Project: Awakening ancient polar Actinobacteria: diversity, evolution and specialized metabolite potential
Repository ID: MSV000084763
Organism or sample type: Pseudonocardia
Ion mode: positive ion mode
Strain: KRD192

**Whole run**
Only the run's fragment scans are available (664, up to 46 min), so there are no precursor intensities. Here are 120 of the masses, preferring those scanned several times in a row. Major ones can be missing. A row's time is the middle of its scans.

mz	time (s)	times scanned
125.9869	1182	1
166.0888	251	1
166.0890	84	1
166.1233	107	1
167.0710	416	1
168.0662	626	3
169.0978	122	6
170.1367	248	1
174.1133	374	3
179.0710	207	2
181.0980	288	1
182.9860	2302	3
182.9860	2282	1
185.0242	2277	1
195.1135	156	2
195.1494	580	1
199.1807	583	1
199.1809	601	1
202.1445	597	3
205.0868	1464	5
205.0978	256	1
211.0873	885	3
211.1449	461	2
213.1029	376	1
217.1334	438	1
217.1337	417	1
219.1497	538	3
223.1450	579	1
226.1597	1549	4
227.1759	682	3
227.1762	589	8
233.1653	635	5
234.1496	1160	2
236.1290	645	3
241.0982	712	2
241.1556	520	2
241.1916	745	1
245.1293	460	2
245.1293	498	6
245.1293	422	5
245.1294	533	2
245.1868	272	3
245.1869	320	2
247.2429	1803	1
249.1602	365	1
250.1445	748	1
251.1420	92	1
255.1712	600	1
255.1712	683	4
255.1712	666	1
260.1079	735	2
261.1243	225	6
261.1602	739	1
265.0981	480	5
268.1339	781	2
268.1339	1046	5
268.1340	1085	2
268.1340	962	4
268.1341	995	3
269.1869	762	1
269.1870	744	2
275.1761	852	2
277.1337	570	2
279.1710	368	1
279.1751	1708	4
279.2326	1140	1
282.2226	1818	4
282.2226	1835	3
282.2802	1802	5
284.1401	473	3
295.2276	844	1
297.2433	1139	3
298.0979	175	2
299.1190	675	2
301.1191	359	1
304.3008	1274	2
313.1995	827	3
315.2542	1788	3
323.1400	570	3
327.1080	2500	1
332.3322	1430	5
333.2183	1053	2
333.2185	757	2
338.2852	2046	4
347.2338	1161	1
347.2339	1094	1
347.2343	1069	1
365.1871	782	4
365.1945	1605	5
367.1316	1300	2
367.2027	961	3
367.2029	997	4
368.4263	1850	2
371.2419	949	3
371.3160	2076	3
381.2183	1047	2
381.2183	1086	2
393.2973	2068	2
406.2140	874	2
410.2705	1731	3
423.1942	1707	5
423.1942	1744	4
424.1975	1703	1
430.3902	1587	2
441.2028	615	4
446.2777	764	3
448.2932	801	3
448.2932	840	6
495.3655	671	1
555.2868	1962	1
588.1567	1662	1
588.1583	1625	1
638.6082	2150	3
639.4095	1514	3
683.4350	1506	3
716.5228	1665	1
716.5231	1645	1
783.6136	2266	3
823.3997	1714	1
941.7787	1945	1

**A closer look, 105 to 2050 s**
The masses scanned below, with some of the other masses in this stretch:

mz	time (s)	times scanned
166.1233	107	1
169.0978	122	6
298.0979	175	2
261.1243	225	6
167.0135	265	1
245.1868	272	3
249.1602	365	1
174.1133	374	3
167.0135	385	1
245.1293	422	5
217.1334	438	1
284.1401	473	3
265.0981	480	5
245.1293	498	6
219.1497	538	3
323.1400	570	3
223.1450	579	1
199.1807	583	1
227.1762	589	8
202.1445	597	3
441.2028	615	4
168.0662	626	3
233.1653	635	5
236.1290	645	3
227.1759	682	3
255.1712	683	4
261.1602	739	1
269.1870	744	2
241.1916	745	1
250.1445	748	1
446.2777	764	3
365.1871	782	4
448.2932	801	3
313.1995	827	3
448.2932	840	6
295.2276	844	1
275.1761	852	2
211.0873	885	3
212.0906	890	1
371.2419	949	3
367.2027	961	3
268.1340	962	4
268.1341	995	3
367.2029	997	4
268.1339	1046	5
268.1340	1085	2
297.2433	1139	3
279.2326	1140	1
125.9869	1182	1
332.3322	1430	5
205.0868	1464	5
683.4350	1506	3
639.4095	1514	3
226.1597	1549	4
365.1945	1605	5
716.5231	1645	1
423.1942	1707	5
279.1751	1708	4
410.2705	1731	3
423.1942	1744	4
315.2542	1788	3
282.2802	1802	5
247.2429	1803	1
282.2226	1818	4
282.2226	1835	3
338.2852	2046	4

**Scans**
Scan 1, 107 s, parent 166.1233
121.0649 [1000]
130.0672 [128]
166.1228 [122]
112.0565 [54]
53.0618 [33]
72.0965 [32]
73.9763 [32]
The ion is C10H16NO+. A better scan would help confirm this. Confidence 0.95.
Assigned peaks: 166.1228: C10H16NO+ precursor | 121.0649: C8H9O+ (loss of C2H7N)

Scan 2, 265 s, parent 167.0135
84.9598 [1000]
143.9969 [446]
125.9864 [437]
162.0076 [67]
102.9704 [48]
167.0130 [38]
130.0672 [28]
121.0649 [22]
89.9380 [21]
Reads as inorganic or metal-containing ion. Confidence 0.80.

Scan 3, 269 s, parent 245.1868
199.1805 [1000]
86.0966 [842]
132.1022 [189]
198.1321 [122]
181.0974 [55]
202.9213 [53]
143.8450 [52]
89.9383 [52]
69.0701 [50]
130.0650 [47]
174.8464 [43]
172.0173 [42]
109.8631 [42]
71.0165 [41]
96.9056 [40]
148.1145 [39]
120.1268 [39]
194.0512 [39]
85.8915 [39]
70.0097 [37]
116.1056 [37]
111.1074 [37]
Best ion formula, uncertain: C12H25N2O3+. This spectrum alone may not be enough to confirm it. Confidence 0.70.
Ranked candidates for C12H24N2O3 [M+H]+: Leucylleucine, CC(C)CC(N)C(=O)NC(CC(C)C)C(=O)O: 14% | H-Leu-Ile-OH, CCC(C)C(NC(=O)C(N)CC(C)C)C(=O)O: 6% | none of these: 80%
Assigned peaks: 199.1805: C11H23N2O+ (loss of CH2O2) | 132.1022: C6H14NO2+ | 130.0650: C9H8N+ | 86.0966: C5H12N+ | 69.0701: C5H9+

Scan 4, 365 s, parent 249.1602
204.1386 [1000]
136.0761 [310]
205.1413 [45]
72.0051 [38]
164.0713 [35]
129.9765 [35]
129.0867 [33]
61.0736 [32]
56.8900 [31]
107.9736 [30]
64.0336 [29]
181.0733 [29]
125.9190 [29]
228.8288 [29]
Losses from the precursor: CH3NO to 204.1386. Fragments with one fitting formula: 136.0761 C8H10NO+. Candidate ion formulas, none certain: C14H21N2O2+, score 0.36. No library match.

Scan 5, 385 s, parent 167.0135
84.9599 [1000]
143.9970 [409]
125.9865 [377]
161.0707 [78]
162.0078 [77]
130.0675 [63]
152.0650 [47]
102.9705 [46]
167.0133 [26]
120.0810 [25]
Reads as inorganic or metal-containing ion. Confidence 0.80.

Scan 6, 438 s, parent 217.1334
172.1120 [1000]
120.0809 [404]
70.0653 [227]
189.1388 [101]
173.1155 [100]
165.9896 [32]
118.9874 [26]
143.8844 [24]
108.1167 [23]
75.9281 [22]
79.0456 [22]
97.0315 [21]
Best ion formula, uncertain: C13H17N2O+. Possibly formed in the source. Confidence 0.83.
Assigned peaks: 189.1388: C12H17N2+ (loss of CO) | 172.1120: C12H14N+ (loss of CH3NO) | 120.0809: C8H10N+ (loss of C5H7NO) | 70.0653: C4H8N+

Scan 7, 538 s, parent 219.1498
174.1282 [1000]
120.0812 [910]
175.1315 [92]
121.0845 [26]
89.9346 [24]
Likely formula C13H18N2O ([M+H]+, ion C13H19N2O+). Confidence 0.76.
Assigned peaks: 174.1282: C12H16N+ (loss of CH3NO) | 120.0812: C8H10N+ (loss of C5H9NO)

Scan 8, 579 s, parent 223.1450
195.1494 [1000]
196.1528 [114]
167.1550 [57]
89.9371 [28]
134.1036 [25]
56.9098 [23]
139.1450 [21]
Losses from the precursor: CO to 195.1494. Fragments with one fitting formula: 167.1550 C10H19N2+. Candidate ion formulas, none certain: C12H19N2O2+, score 0.39. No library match.

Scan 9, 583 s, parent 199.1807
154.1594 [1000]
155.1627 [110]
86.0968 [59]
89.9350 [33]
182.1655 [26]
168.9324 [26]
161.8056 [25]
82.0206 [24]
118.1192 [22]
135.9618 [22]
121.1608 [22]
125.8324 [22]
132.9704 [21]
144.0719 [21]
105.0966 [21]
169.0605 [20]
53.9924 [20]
The ion is C11H23N2O+. Possibly formed in the source. Confidence 0.97.
Assigned peaks: 154.1594: C10H20N+ (loss of CH3NO) | 86.0968: C5H12N+

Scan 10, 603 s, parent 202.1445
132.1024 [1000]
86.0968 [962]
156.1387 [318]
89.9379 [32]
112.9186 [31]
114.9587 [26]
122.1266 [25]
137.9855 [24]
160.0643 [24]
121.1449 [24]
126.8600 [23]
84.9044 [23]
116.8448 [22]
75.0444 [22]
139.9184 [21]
Likely formula C10H19NO3 ([M+H]+, ion C10H20NO3+). Confidence 0.97.
Assigned peaks: 156.1387: C9H18NO+ (loss of CH2O2) | 132.1024: C6H14NO2+ (loss of C4H6O) | 86.0968: C5H12N+

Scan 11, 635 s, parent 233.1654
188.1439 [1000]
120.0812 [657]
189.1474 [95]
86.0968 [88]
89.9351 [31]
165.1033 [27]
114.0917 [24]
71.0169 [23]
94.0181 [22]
The ion is C14H21N2O+. Confidence 0.99.
Assigned peaks: 188.1439: C13H18N+ (loss of CH3NO) | 120.0812: C8H10N+ | 86.0968: C5H12N+

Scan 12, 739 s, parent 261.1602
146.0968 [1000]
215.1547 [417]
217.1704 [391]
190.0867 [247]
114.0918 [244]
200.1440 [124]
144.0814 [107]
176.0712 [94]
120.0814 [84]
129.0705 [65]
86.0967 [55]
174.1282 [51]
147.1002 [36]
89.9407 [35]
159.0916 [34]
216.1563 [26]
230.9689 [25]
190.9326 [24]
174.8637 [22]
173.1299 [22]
Losses from the precursor: CO2 to 217.1704, CH2O2 to 215.1547. Candidate ion formulas, none certain: C15H21N2O2+, score 0.77. Under C15H21N2O2+: assigned product ions: 217.1704 C14H21N2+, 215.1547 C14H19N2+, 200.1440 C14H18N+, 190.0867 C11H12NO2+, 176.0712 C10H10NO2+, 174.1282 C12H16N+, 146.0968 C10H12N+, 144.0814 C10H10N+, 129.0705 C10H9+, 120.0814 C8H10N+, 114.0918 C6H12NO+, 86.0967 C5H12N+. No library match.

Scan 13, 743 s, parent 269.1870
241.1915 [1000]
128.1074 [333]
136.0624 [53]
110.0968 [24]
The ion is C14H25N2O3+. Confidence 0.98.
Assigned peaks: 241.1915: C13H25N2O2+ (loss of CO) | 128.1074: C7H14NO+

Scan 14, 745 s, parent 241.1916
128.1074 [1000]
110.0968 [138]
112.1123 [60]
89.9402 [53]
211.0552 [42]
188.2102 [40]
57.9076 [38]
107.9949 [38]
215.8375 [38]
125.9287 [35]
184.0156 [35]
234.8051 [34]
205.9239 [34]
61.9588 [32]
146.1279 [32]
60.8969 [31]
Likely formula C13H24N2O2 ([M+H]+, ion C13H25N2O2+). Confidence 0.81.
Assigned peaks: 128.1074: C7H14NO+ | 112.1123: C7H14N+ | 110.0968: C7H12N+

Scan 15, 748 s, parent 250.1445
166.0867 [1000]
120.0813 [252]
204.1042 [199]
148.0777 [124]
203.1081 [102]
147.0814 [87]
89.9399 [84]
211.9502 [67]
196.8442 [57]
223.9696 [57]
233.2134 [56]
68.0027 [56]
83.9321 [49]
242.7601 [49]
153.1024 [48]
The ion is C14H20NO3+. Confidence 1.00. Likely class: Carboxylic acids and derivatives.
Assigned peaks: 203.1081: C13H15O2+ (loss of CH5NO) | 166.0867: C9H12NO2+ (loss of C5H8O) | 147.0814: C10H11O+ | 120.0813: C8H10N+

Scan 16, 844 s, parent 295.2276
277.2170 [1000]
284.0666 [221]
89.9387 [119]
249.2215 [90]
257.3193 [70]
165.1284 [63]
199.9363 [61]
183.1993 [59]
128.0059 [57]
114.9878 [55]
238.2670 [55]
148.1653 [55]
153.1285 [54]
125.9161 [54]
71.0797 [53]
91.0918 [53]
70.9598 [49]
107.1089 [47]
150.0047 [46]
Likely formula C18H30O3 ([M+H]+, ion C18H31O3+). Confidence 0.93.
Assigned peaks: 277.2170: C18H29O2+ (loss of H2O) | 249.2215: C17H29O+ (loss of CH2O2) | 165.1284: C11H17O+ | 153.1285: C10H17O+

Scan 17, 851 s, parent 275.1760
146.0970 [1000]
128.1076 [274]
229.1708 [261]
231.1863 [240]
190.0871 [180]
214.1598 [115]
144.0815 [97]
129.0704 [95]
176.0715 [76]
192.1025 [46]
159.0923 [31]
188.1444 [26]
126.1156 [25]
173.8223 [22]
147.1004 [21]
The ion is C16H23N2O2+. This ion alone may not settle the call. Confidence 0.91.
Assigned peaks: 231.1863: C15H23N2+ (loss of CO2) | 229.1708: C15H21N2+ (loss of CH2O2) | 214.1598: C15H20N+ (loss of CH3NO2) | 192.1025: C11H14NO2+ (loss of C5H9N) | 190.0871: C11H12NO2+ (loss of C5H11N) | 176.0715: C10H10NO2+ (loss of C6H13N) | 146.0970: C10H12N+ | 144.0815: C10H10N+ | 129.0704: C10H9+ | 128.1076: C7H14NO+

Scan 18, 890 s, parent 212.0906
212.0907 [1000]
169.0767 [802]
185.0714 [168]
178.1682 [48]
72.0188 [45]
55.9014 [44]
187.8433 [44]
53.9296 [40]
Tentatively 1-acetyl beta carboline, CC(=O)c1nccc2c1[nH]c1ccccc12 or a related isomer (C13H10N2O, [M+H]+). What was isolated is the M+1 isotope of that ion. Confidence 0.52.

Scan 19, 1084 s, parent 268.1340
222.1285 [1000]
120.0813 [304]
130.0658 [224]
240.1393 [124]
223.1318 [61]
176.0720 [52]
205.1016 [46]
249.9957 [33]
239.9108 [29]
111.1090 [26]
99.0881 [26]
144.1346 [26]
Best ion formula, uncertain: C17H18NO2+. Possibly formed in the source. Confidence 0.90.
Assigned peaks: 240.1393: C16H18NO+ (loss of CO) | 222.1285: C16H16N+ (loss of CH2O2) | 205.1016: C16H13+ (loss of CH5NO2) | 130.0658: C9H8N+ | 120.0813: C8H10N+

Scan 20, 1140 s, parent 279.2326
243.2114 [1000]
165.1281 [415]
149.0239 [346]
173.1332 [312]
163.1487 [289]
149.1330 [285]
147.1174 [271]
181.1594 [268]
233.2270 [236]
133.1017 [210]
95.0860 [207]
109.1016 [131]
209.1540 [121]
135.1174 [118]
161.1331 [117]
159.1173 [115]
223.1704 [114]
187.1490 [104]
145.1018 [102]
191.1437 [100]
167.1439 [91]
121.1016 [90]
The ion is C18H31O2+. Confidence 1.00.
Assigned peaks: 243.2114: C18H27+ (loss of 2 H2O) | 233.2270: C17H29+ (loss of CH2O2) | 223.1704: C14H23O2+ (loss of C4H8) | 209.1540: C13H21O2+ (loss of C5H10) | 191.1437: C13H19O+ (loss of C5H12O) | 181.1594: C12H21O+ (loss of C6H10O) | 167.1439: C11H19O+ | 165.1281: C11H17O+ | 163.1487: C12H19+ | 161.1331: C12H17+ | 149.1330: C11H17+ | 147.1174: C11H15+ | 145.1018: C11H13+ | 135.1174: C10H15+ | 133.1017: C10H13+ | 121.1016: C9H13+ | 109.1016: C8H13+ | 95.0860: C7H11+

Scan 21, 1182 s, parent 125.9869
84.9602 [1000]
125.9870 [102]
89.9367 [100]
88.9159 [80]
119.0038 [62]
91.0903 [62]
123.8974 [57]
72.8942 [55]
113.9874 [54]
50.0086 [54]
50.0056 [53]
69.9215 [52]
Reads as inorganic or metal-containing ion. Confidence 0.65.

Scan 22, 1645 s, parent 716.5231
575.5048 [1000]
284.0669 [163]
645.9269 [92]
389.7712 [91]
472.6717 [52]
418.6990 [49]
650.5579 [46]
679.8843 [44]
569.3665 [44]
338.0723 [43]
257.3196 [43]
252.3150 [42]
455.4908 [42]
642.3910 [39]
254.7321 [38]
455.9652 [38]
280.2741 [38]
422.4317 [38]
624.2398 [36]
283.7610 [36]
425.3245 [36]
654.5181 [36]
Lipid: PE 34:2 (C39H74NO8P, [M+H]+).
Assigned peaks: 575.5048: C37H67O4+

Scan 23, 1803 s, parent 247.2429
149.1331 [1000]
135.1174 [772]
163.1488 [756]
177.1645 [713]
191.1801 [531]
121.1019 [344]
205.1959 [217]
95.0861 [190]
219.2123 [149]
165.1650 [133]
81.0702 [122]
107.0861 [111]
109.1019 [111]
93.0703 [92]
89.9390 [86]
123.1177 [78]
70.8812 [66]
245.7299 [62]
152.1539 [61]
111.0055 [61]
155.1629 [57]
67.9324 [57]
The ion is C18H31+. Possibly formed in the source. Confidence 1.00.
Assigned peaks: 205.1959: C15H25+ (loss of C3H6) | 191.1801: C14H23+ (loss of C4H8) | 177.1645: C13H21+ (loss of C5H10) | 165.1650: C12H21+ (loss of C6H10) | 163.1488: C12H19+ (loss of C6H12) | 149.1331: C11H17+ (loss of C7H14) | 135.1174: C10H15+ | 123.1177: C9H15+ | 121.1019: C9H13+ | 109.1019: C8H13+ | 107.0861: C8H11+ | 95.0861: C7H11+ | 93.0703: C7H9+ | 81.0702: C6H9+

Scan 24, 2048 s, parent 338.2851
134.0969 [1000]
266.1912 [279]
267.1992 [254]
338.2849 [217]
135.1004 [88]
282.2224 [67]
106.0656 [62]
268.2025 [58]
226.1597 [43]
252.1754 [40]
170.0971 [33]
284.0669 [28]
The ion is C24H36N+. Confidence 1.00.
Assigned peaks: 338.2849: C24H36N+ precursor | 282.2224: C20H28N+ (loss of C4H8) | 267.1992: C19H25N+• | 266.1912: C19H24N+ (loss of C5H12) | 226.1597: C16H20N+ | 134.0969: C9H12N+ | 106.0656: C7H8N+

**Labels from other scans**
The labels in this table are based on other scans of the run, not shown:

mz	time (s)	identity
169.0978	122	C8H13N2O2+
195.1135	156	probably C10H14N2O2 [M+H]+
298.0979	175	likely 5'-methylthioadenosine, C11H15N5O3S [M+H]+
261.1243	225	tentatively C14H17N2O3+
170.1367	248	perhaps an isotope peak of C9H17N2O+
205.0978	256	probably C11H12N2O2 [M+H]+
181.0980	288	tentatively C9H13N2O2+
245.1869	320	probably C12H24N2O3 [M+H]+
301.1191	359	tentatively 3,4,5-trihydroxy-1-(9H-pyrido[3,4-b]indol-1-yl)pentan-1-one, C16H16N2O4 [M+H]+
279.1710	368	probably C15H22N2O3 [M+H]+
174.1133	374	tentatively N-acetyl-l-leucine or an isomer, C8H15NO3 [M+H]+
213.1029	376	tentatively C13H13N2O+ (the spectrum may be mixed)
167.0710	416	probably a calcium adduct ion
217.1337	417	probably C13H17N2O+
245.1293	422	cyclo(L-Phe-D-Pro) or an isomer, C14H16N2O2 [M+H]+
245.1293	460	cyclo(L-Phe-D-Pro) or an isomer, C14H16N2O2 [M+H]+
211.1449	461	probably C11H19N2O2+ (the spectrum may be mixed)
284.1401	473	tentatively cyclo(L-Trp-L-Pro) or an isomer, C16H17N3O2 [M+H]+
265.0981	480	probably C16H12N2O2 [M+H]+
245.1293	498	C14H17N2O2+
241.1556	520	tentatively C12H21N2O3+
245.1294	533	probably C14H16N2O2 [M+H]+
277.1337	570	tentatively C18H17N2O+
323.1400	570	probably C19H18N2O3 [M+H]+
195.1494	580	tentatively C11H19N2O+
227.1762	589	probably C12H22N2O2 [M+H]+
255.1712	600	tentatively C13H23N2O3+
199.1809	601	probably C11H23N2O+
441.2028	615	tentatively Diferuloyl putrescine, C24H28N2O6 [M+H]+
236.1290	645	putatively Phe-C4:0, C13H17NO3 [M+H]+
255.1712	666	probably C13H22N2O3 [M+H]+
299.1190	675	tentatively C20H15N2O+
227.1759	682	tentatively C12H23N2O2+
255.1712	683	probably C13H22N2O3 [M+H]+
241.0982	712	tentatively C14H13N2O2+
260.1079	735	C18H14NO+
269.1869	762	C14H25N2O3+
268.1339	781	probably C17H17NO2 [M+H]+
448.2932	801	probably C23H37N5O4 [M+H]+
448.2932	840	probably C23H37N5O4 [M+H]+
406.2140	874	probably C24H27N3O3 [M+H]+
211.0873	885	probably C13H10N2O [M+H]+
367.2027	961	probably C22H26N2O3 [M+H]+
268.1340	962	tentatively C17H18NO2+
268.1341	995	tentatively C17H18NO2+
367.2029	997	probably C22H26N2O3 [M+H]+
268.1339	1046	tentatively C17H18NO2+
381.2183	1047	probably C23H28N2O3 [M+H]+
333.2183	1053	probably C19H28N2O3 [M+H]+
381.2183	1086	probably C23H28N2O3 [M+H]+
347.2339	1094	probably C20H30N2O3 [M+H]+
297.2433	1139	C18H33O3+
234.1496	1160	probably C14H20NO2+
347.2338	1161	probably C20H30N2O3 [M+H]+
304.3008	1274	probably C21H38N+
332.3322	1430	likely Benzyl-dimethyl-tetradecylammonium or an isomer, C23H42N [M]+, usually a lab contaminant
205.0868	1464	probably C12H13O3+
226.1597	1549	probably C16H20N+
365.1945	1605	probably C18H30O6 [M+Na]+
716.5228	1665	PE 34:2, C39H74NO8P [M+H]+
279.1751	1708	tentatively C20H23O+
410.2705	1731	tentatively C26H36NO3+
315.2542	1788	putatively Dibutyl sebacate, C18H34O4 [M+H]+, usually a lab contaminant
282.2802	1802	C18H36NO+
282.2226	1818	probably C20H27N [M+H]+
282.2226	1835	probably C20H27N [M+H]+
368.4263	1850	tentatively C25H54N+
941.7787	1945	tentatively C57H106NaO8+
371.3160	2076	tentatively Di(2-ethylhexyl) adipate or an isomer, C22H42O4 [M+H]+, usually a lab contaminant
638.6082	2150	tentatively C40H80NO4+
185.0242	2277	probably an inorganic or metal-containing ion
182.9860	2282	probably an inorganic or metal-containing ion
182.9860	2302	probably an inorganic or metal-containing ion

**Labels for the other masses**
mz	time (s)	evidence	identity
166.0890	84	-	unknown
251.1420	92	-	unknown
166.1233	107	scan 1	probably C10H16NO+
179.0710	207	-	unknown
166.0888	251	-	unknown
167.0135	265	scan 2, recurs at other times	probably an inorganic or metal-containing ion (perhaps background, or a peak's tail)
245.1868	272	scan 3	tentatively C12H25N2O3+
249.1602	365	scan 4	unknown
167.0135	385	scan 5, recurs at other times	probably an inorganic or metal-containing ion (perhaps background, or a peak's tail)
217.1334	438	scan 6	tentatively C13H17N2O+
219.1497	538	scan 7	probably C13H18N2O [M+H]+
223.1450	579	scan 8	unknown
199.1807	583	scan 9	probably C11H23N2O+
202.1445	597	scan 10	probably C10H19NO3 [M+H]+
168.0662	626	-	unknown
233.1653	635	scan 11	C14H21N2O+
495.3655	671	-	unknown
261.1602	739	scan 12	unknown
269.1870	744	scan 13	C14H25N2O3+
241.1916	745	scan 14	probably C13H24N2O2 [M+H]+
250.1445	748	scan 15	C14H20NO3+
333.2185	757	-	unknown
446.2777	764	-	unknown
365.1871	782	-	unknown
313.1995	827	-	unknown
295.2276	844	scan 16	probably C18H30O3 [M+H]+
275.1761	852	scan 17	probably C16H23N2O2+
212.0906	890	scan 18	perhaps an isotope peak of C13H11N2O+
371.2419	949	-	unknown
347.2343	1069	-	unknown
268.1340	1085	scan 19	tentatively C17H18NO2+
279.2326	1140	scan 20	C18H31O2+
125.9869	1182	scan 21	probably an inorganic or metal-containing ion
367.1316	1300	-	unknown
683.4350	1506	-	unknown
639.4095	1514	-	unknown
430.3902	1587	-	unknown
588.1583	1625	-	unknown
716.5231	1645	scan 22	PE 34:2, C39H74NO8P [M+H]+
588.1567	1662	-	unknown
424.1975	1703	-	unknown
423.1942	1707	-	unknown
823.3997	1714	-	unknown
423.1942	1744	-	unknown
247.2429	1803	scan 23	C18H31+
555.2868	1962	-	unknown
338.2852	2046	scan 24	C24H36N+
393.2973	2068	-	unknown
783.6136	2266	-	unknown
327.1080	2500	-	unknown